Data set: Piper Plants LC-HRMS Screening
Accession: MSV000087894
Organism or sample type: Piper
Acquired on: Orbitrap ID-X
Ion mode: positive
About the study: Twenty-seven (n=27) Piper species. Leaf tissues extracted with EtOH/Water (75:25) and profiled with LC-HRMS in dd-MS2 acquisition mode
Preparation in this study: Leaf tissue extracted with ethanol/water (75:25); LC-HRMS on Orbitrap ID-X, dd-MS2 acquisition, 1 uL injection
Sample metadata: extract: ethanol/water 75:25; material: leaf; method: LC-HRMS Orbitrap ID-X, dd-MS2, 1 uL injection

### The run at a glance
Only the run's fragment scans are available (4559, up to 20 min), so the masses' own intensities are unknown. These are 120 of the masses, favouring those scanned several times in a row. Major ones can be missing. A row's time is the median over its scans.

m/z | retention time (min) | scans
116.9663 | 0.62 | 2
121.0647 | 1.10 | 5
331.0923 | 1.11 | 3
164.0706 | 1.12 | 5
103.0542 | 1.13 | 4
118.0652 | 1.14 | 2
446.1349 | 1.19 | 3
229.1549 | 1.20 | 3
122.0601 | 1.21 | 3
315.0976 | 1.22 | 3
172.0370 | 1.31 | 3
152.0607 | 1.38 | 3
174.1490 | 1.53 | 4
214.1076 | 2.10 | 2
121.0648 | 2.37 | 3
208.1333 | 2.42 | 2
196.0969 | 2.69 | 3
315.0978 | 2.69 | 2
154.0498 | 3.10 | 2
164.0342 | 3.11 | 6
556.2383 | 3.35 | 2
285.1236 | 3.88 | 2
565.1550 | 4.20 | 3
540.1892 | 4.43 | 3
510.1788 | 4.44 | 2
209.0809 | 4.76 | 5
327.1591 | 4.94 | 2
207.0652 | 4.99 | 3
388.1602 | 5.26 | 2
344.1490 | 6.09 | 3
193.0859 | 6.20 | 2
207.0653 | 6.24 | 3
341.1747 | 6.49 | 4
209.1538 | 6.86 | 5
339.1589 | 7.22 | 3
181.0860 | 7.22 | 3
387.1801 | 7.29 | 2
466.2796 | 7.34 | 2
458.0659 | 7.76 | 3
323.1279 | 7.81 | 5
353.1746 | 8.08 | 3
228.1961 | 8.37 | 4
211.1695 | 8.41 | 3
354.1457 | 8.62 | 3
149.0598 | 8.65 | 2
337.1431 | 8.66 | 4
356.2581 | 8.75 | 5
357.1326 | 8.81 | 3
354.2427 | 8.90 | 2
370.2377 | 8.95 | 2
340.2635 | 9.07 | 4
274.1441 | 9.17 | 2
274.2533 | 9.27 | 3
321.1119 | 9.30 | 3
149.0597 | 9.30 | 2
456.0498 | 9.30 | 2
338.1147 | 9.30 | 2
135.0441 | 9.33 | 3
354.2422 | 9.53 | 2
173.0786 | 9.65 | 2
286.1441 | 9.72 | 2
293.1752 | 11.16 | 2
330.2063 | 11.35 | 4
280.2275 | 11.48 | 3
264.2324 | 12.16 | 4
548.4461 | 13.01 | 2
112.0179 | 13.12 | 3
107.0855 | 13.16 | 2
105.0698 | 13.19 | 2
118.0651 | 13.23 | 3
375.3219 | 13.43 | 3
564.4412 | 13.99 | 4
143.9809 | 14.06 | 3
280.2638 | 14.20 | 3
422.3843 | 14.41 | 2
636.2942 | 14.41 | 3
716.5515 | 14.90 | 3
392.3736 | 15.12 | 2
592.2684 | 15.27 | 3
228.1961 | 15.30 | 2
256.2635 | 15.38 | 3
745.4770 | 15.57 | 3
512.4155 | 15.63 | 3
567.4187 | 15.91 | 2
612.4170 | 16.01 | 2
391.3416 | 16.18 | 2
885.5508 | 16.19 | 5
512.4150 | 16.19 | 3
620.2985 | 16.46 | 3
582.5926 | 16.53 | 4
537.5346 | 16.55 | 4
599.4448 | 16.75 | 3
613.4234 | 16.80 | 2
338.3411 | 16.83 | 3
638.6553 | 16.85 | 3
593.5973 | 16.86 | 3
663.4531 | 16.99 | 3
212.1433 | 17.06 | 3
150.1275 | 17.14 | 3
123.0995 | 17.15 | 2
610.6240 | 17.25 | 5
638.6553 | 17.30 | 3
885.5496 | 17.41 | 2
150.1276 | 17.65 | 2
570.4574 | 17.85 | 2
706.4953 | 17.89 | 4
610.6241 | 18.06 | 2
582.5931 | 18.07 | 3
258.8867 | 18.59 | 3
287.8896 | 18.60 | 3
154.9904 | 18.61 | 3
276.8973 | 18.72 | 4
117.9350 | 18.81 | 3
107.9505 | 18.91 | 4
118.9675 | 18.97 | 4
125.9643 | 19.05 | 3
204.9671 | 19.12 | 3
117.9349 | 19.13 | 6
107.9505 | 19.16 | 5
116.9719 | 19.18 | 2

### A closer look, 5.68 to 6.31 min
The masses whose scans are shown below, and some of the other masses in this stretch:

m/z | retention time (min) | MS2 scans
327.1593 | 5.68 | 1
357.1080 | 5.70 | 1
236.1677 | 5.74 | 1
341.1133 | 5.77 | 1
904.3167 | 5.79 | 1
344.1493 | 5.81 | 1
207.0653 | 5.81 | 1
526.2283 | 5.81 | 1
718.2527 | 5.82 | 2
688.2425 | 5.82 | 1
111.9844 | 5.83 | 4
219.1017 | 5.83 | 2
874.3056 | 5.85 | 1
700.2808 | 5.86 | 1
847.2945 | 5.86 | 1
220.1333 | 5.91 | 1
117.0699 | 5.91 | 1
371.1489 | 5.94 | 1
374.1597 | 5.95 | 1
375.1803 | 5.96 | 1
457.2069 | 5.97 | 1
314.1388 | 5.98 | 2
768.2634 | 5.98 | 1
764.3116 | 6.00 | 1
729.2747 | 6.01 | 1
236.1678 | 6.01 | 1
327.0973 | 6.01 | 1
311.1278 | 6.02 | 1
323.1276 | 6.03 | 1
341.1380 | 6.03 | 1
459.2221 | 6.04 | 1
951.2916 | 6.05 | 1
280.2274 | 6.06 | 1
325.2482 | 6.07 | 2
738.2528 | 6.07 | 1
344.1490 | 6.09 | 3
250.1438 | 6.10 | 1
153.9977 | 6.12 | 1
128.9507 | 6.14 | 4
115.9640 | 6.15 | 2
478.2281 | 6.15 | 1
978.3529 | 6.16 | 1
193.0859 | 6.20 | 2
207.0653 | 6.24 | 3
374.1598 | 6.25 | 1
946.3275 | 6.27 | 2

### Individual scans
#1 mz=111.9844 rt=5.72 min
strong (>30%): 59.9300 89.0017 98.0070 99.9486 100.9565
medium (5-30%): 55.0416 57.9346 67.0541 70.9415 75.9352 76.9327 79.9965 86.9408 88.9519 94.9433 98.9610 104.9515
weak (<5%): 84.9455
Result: Likely inorganic or metal-containing ion. Estimated probability 0.80.

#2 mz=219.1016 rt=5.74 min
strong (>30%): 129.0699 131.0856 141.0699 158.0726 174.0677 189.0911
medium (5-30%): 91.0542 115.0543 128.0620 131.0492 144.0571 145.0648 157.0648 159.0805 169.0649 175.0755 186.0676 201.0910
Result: The ion is C13H15O3+. Estimated probability 1.00.
Peak formulas, by exact mass:
91.0542: C7H7+ loss of C6H8O3
115.0543: C9H7+ loss of C4H8O3
128.0620: C10H8+•
129.0699: C10H9+ loss of C3H6O3
131.0492: C9H7O+ loss of C4H8O2
131.0856: C10H11+ loss of C3H4O3
141.0699: C11H9+ loss of C2H6O3
144.0571: C10H8O+•
145.0648: C10H9O+ loss of C3H6O2
157.0648: C11H9O+ loss of C2H6O2
158.0726: C11H10O+•
159.0805: C11H11O+ loss of C2H4O2
169.0649: C12H9O+
174.0677: C11H10O2+•
175.0755: C11H11O2+ loss of C2H4O
186.0676: C12H10O2+•
189.0911: C12H13O2+ loss of CH2O
201.0910: C13H13O2+ loss of H2O

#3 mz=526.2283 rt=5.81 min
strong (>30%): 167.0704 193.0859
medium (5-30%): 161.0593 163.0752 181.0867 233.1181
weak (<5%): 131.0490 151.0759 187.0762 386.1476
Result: C25H36NO11+; most likely C25H32O11 as [M+NH4]+. No structure assigned. Estimated probability 0.97. Class: Dibenzylbutane lignans.
Peak formulas, by exact mass:
131.0490: C9H7O+
151.0759: C9H11O2+
161.0593: C10H9O2+
163.0752: C10H11O2+
167.0704: C9H11O3+
193.0859: C11H13O3+

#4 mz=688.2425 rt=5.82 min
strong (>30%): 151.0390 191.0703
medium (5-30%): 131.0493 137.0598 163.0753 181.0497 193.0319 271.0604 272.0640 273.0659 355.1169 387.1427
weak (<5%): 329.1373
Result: Best ion formula, uncertain: C34H42NO12S+. Estimated probability 0.53.
Peak formulas, by exact mass:
131.0493: C9H7O+
137.0598: C8H9O2+
151.0390: C8H7O3+
163.0753: C10H11O2+
181.0497: C9H9O4+
191.0703: C11H11O3+
193.0319: C10H9O2S+
271.0604: C15H11O5+
272.0640: C19H12S+•
329.1373: C19H21O5+
355.1169: C20H19O6+
387.1427: C21H23O7+

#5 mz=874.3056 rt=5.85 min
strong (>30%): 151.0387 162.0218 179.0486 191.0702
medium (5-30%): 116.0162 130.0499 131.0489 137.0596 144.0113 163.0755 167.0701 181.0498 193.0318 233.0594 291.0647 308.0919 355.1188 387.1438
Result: By mass alone: 137.0596 C8H9O2+, 130.0499 C5H8NO3+. No confident formula. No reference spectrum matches.

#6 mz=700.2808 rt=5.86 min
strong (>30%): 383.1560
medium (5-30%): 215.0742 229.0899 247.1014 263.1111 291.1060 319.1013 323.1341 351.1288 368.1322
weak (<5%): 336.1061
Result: Best ion formula, uncertain: C32H46NO16+. Estimated probability 0.76.
Peak formulas, by exact mass:
263.1111: C11H19O7+
291.1060: C12H19O8+
319.1013: C13H19O9+
323.1341: C13H23O9+
336.1061: C16H18NO7+
351.1288: C14H23O10+
368.1322: C17H22NO8+
383.1560: C18H25NO8+•

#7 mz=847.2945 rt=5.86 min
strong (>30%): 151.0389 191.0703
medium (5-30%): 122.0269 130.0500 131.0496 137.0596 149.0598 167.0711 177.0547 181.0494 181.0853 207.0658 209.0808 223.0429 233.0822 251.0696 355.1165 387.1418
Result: By mass alone: 137.0596 C8H9O2+, 130.0500 C5H8NO3+. No confident formula. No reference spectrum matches.

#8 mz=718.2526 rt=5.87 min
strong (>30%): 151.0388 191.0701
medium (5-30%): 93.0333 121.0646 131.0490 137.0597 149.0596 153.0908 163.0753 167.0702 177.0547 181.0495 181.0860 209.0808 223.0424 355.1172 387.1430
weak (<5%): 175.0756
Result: Tentative formulas, best first: C29H45NNaO18+, score 0.55. Top candidate: [M+Na]+ of C29H45NO18. Assuming C29H45NNaO18+: fragment formulas: 387.1430 C21H23O7+, 355.1172 C20H19O6+, 223.0424 C5H12NaO8+, 209.0808 C11H13O4+, 191.0701 C11H11O3+, 181.0860 C10H13O3+, 181.0495 C9H9O4+, 177.0547 C10H9O3+, 175.0756 C11H11O2+, 167.0702 C9H11O3+, 163.0753 C10H11O2+, 153.0908 C9H13O2+, 151.0388 C8H7O3+, 149.0596 C9H9O2+, 137.0597 C8H9O2+, 131.0490 C9H7O+, 121.0646 C8H9O+, 93.0333 C6H5O+. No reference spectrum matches.

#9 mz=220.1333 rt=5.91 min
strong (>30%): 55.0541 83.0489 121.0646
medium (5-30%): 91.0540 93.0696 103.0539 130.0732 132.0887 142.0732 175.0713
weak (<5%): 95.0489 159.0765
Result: The ion is C13H18NO2+. Estimated probability 1.00. Class: Phenols.
Peak formulas, by exact mass:
55.0541: C4H7+ loss of C9H11NO2
83.0489: C5H7O+ loss of C8H11NO
91.0540: C7H7+ loss of C6H11NO2
93.0696: C7H9+ loss of C6H9NO2
95.0489: C6H7O+ loss of C7H11NO
103.0539: C8H7+ loss of C5H11NO2
121.0646: C8H9O+ loss of C5H9NO

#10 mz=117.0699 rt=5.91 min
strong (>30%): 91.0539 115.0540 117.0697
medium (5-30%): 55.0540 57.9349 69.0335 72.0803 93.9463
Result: The ion is C9H9+.

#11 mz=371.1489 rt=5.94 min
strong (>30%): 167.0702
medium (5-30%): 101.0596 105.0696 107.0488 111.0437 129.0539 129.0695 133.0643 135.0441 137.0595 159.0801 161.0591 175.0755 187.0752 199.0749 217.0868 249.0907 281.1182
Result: Best ion formula, uncertain: C21H23O6+. Estimated probability 0.78.
Peak formulas, by exact mass:
101.0596: C5H9O2+
105.0696: C8H9+
107.0488: C7H7O+
111.0437: C6H7O2+
129.0539: C6H9O3+
129.0695: C10H9+
133.0643: C9H9O+
135.0441: C8H7O2+
137.0595: C8H9O2+
159.0801: C11H11O+
161.0591: C10H9O2+
167.0702: C9H11O3+
175.0755: C11H11O2+ loss of C10H12O4
187.0752: C12H11O2+ loss of C9H12O4
199.0749: C13H11O2+ loss of C8H12O4
249.0907: C17H13O2+ loss of C4H10O4

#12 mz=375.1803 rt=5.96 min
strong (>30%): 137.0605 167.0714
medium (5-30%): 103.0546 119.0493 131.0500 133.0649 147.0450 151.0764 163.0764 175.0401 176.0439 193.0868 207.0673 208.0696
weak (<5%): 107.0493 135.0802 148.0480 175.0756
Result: Best ion formula, uncertain: C21H27O6+. This ion alone may not settle the call.

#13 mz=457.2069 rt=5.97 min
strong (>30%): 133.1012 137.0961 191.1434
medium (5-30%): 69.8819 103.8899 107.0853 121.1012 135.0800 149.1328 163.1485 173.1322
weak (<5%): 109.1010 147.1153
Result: The ion is C22H33O10+. Estimated probability 0.98. Class: Fatty Acyls.
Peak formulas, by exact mass:
107.0853: C8H11+
109.1010: C8H13+
121.1012: C9H13+
133.1012: C10H13+
135.0800: C9H11O+
137.0961: C9H13O+
149.1328: C11H17+
163.1485: C12H19+
173.1322: C13H17+
191.1434: C13H19O+

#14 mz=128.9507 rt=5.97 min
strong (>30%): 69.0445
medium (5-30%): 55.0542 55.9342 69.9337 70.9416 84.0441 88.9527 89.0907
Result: Best ion formula, uncertain: C2H3Cl2O2+. The call may need more than this one scan. Much of the strong signal is not assigned to this ion.

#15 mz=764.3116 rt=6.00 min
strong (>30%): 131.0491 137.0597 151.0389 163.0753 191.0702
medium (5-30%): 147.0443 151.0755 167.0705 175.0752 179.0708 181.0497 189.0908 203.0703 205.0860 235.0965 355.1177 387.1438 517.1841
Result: C37H50NO16+; most likely C37H46O16 as [M+NH4]+. No structure assigned. Estimated probability 0.98. Class: Lignan glycosides.
Peak formulas, by exact mass:
131.0491: C9H7O+
137.0597: C8H9O2+
147.0443: C9H7O2+
151.0389: C8H7O3+
151.0755: C9H11O2+
163.0753: C10H11O2+
167.0705: C9H11O3+
175.0752: C11H11O2+
179.0708: C10H11O3+
181.0497: C9H9O4+
189.0908: C12H13O2+
191.0702: C11H11O3+
203.0703: C12H11O3+
205.0860: C12H13O3+
235.0965: C13H15O4+
355.1177: C20H19O6+
387.1438: C21H23O7+

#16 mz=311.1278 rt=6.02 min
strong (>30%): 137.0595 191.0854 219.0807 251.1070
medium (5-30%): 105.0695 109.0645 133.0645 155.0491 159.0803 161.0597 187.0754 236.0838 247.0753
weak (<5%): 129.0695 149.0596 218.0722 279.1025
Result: The ion is C19H19O4+. Estimated probability 1.00.
Peak formulas, by exact mass:
105.0695: C8H9+
109.0645: C7H9O+
129.0695: C10H9+ loss of C9H10O4
133.0645: C9H9O+ loss of C10H10O3
137.0595: C8H9O2+ loss of C11H10O2
149.0596: C9H9O2+ loss of C10H10O2
155.0491: C11H7O+ loss of C8H12O3
159.0803: C11H11O+ loss of C8H8O3
161.0597: C10H9O2+ loss of C9H10O2
187.0754: C12H11O2+ loss of C7H8O2
191.0854: C15H11+ loss of C4H8O4
219.0807: C16H11O+ loss of C3H8O3
247.0753: C17H11O2+
251.1070: C17H15O2+ loss of C2H4O2

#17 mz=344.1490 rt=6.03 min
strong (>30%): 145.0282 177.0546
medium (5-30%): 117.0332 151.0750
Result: Putatively n-feruloyl-3-methoxytyramine (C19H21NO5, [M+H]+): COc1cc(C=CC(O)=NCCc2ccc(O)c(OC)c2)ccc1O. Class: Cinnamic acids and derivatives.
Peak formulas, by exact mass:
117.0332: C8H5O+
145.0282: C9H5O2+ loss of C10H17NO3
151.0750: C9H11O2+ loss of C10H11NO3
177.0546: C10H9O3+ loss of C9H13NO2

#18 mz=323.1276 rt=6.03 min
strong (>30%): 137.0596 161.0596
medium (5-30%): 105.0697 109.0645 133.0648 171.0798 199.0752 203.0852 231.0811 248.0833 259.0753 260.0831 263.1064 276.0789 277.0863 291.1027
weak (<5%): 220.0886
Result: The ion is C20H19O4+. Estimated probability 1.00.
Peak formulas, by exact mass:
105.0697: C8H9+
109.0645: C7H9O+
133.0648: C9H9O+ loss of C11H10O3
137.0596: C8H9O2+ loss of C12H10O2
161.0596: C10H9O2+ loss of C10H10O2
171.0798: C12H11O+ loss of C8H8O3
199.0752: C13H11O2+ loss of C7H8O2
203.0852: C16H11+ loss of C4H8O4
259.0753: C18H11O2+
263.1064: C18H15O2+ loss of C2H4O2
277.0863: C18H13O3+ loss of C2H6O

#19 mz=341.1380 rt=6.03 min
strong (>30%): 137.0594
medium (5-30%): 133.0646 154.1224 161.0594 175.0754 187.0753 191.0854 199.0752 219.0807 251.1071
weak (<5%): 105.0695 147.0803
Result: The ion is C20H21O5+. Estimated probability 1.00.
Peak formulas, by exact mass:
105.0695: C8H9+
133.0646: C9H9O+
137.0594: C8H9O2+
147.0803: C10H11O+ loss of C10H10O4
161.0594: C10H9O2+ loss of C10H12O3
175.0754: C11H11O2+ loss of C9H10O3
187.0753: C12H11O2+ loss of C8H10O3
191.0854: C15H11+ loss of C5H10O5
199.0752: C13H11O2+ loss of C7H10O3
219.0807: C16H11O+ loss of C4H10O4
251.1071: C17H15O2+ loss of C3H6O3

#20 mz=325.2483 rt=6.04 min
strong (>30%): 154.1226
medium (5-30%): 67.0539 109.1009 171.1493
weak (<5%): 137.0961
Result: C18H33N2O3+; most likely C18H32N2O3 as [M+H]+. No structure assigned. Estimated probability 0.86.
Peak formulas, by exact mass:
67.0539: C5H7+
109.1009: C8H13+
137.0961: C9H13O+ loss of C9H20N2O2
154.1226: C9H16NO+ loss of C9H17NO2
171.1493: C9H19N2O+ loss of C9H14O2

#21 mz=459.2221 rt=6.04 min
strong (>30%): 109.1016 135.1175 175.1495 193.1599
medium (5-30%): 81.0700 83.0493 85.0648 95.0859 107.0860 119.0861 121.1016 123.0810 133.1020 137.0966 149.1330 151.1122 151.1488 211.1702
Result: Tentatively CC1=CC(=O)CC(C)(C)C1CCC(C)OC1OC(COC(=O)CC(=O)O)C(O)C(O)C1O or a related isomer (C22H34O10, [M+H]+). Estimated probability 0.68. Class: Fatty Acyls.
Peak formulas, by exact mass:
81.0700: C6H9+
83.0493: C5H7O+
85.0648: C5H9O+
95.0859: C7H11+
107.0860: C8H11+
109.1016: C8H13+
119.0861: C9H11+
121.1016: C9H13+
123.0810: C8H11O+
135.1175: C10H15+
137.0966: C9H13O+
149.1330: C11H17+
151.1122: C10H15O+
151.1488: C11H19+

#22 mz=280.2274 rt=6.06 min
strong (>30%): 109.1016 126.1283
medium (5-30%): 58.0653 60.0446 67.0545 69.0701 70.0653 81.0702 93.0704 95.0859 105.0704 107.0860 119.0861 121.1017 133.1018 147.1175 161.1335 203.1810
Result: Best ion formula, uncertain: C17H30NO2+. Estimated probability 0.78.
Peak formulas, by exact mass:
58.0653: C3H8N+
60.0446: C2H6NO+
67.0545: C5H7+
69.0701: C5H9+
70.0653: C4H8N+
81.0702: C6H9+ loss of C11H21NO2
93.0704: C7H9+ loss of C10H21NO2
95.0859: C7H11+ loss of C10H19NO2
105.0704: C8H9+ loss of C9H21NO2
107.0860: C8H11+ loss of C9H19NO2
109.1016: C8H13+ loss of C9H17NO2
119.0861: C9H11+ loss of C8H19NO2
121.1017: C9H13+ loss of C8H17NO2
126.1283: C8H16N+ loss of C9H14O2
133.1018: C10H13+ loss of C7H17NO2
147.1175: C11H15+ loss of C6H15NO2

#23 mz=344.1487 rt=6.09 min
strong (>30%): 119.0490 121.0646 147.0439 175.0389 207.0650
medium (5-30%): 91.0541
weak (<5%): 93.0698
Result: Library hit: N-trans-Sinapoyltyramine; C19H21NO5; [M+H]+; COc1cc(C=CC(=O)NCCc2ccc(O)cc2)cc(OC)c1O. Compound class: Phenylpropanoids and polyketides > Cinnamic acids and derivatives.
Peak formulas, by exact mass:
91.0541: C7H7+ benzyl/tropylium
93.0698: C7H9+
119.0490: C8H7O+
121.0646: C8H9O+ from *CCc1ccc(O)cc1
147.0439: C9H7O2+ coumaroyl acylium
175.0389: C10H7O3+ loss of C9H15NO2
207.0650: C11H11O4+ from *C(=O)C=Cc1cc(OC)c(O)c(OC)c1

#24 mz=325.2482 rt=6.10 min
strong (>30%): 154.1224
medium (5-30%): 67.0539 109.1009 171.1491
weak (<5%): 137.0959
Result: C18H33N2O3+; most likely C18H32N2O3 as [M+H]+. No structure assigned. Estimated probability 0.86.
Peak formulas, by exact mass:
67.0539: C5H7+
109.1009: C8H13+
137.0959: C9H13O+ loss of C9H20N2O2
154.1224: C9H16NO+ loss of C9H17NO2
171.1491: C9H19N2O+ loss of C9H14O2

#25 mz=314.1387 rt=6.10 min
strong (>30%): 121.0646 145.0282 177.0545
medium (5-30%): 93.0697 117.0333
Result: C18H19NO4, seen as [M+H]+. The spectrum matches feruloyltyramine, C(=Cc1ccc(O)c(OC)c1)C(=O)NCCc1ccc(O)cc1 (MSI level 2). Compound class: Phenols.
Peak formulas, by exact mass:
93.0697: C7H9+
117.0333: C8H5O+ loss of C10H15NO3
121.0646: C8H9O+ from *CCc1ccc(O)cc1
145.0282: C9H5O2+ loss of C9H15NO2
177.0545: C10H9O3+ feruloyl acylium

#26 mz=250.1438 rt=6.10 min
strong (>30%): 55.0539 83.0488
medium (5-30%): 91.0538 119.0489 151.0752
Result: The ion is C14H20NO3+. Estimated probability 1.00.
Peak formulas, by exact mass:
55.0539: C4H7+ loss of C10H13NO3
83.0488: C5H7O+ loss of C9H13NO2
91.0538: C7H7+ loss of C7H13NO3
119.0489: C8H7O+ loss of C6H13NO2
151.0752: C9H11O2+ loss of C5H9NO

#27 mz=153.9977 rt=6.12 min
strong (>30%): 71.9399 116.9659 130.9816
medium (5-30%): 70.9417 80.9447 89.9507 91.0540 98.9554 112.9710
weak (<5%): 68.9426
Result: Likely inorganic or metal-containing ion. Estimated probability 0.80.

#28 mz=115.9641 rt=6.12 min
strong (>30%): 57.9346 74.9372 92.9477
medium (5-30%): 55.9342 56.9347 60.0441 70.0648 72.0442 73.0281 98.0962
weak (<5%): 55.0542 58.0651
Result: Probably not a sample metabolite as such: nickel adduct ion, NiC2H4NO+. Estimated probability 0.86.

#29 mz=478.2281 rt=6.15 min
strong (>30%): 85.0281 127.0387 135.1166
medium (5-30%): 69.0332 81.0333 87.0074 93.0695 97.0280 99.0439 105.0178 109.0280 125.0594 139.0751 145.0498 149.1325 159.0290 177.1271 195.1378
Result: C21H36NO11+; most likely C21H32O11 as [M+NH4]+. No structure assigned. Estimated probability 0.99.
Structure candidates for C21H32O11 [M+NH4]+, most likely first:
0.12 CCC=CCC1C(CC(=O)O)CCC1OC1OC(COC(=O)CC(=O)O)C(O)C(O)C1O (in silico)
0.88 not listed
Peak formulas, by exact mass:
69.0332: C4H5O+
81.0333: C5H5O+
85.0281: C4H5O2+
87.0074: C3H3O3+
93.0695: C7H9+
97.0280: C5H5O2+
99.0439: C5H7O2+
105.0178: C3H5O4+
109.0280: C6H5O2+
125.0594: C7H9O2+
127.0387: C6H7O3+
135.1166: C10H15+
139.0751: C8H11O2+
145.0498: C6H9O4+
149.1325: C11H17+
159.0290: C6H7O5+
177.1271: C12H17O+
195.1378: C12H19O2+

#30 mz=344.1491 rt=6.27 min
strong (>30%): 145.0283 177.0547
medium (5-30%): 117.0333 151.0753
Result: C19H21NO5, seen as [M+H]+. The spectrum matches n-feruloyl-3-methoxytyramine, COc1cc(C=CC(O)=NCCc2ccc(O)c(OC)c2)ccc1O (MSI level 2). Compound class: Phenylpropanoids and polyketides / Cinnamic acids and derivatives.
Peak formulas, by exact mass:
117.0333: C8H5O+
145.0283: C9H5O2+ loss of C10H17NO3
151.0753: C9H11O2+ loss of C10H11NO3
177.0547: C10H9O3+ loss of C9H13NO2

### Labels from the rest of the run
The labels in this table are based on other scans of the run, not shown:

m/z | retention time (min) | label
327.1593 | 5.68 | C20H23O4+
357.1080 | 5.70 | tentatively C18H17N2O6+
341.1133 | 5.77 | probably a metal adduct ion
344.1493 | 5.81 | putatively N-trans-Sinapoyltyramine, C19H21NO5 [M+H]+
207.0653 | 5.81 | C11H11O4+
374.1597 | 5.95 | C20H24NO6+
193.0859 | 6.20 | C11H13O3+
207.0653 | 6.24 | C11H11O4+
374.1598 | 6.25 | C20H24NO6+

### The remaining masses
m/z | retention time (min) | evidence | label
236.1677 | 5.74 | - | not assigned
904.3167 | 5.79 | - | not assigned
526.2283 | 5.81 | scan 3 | probably C25H32O11 [M+NH4]+
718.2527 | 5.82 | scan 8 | not assigned
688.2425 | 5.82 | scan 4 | tentatively C34H42NO12S+
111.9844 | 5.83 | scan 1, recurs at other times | probably an inorganic or metal-containing ion (perhaps background, or a peak's tail)
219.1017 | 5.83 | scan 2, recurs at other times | C13H15O3+ (perhaps background, or a peak's tail)
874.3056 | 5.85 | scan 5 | not assigned
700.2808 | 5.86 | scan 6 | tentatively C32H46NO16+
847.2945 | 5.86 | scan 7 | not assigned
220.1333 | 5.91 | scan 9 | C13H18NO2+
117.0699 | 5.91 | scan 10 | probably C9H9+
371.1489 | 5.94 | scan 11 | tentatively C21H23O6+
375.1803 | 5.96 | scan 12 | tentatively C21H27O6+
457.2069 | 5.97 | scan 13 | C22H33O10+
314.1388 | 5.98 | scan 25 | putatively feruloyltyramine, C18H19NO4 [M+H]+
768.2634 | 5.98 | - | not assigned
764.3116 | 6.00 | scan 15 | probably C37H46O16 [M+NH4]+
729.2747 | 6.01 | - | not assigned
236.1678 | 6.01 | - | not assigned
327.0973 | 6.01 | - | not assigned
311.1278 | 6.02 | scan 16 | C19H19O4+
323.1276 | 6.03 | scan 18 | C20H19O4+
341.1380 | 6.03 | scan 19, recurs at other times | C20H21O5+ (perhaps background, or a peak's tail)
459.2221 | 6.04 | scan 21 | tentatively CC1=CC(=O)CC(C)(C)C1CCC(C)OC1OC(COC(=O)CC(=O)O)C(O)C(O)C1O or an isomer, C22H34O10 [M+H]+
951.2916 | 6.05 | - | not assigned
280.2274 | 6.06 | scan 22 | tentatively C17H30NO2+
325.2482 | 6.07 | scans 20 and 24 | probably C18H32N2O3 [M+H]+
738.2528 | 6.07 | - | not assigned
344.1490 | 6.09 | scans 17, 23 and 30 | putatively n-feruloyl-3-methoxytyramine, C19H21NO5 [M+H]+
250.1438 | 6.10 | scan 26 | C14H20NO3+
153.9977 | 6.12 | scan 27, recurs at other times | probably an inorganic or metal-containing ion (perhaps background, or a peak's tail)
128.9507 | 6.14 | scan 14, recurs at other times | tentatively C2H3Cl2O2+ (the spectrum may be mixed) (perhaps background, or a peak's tail)
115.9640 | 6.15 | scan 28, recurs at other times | probably a nickel adduct ion (perhaps background, or a peak's tail)
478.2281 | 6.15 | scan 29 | probably C21H32O11 [M+NH4]+
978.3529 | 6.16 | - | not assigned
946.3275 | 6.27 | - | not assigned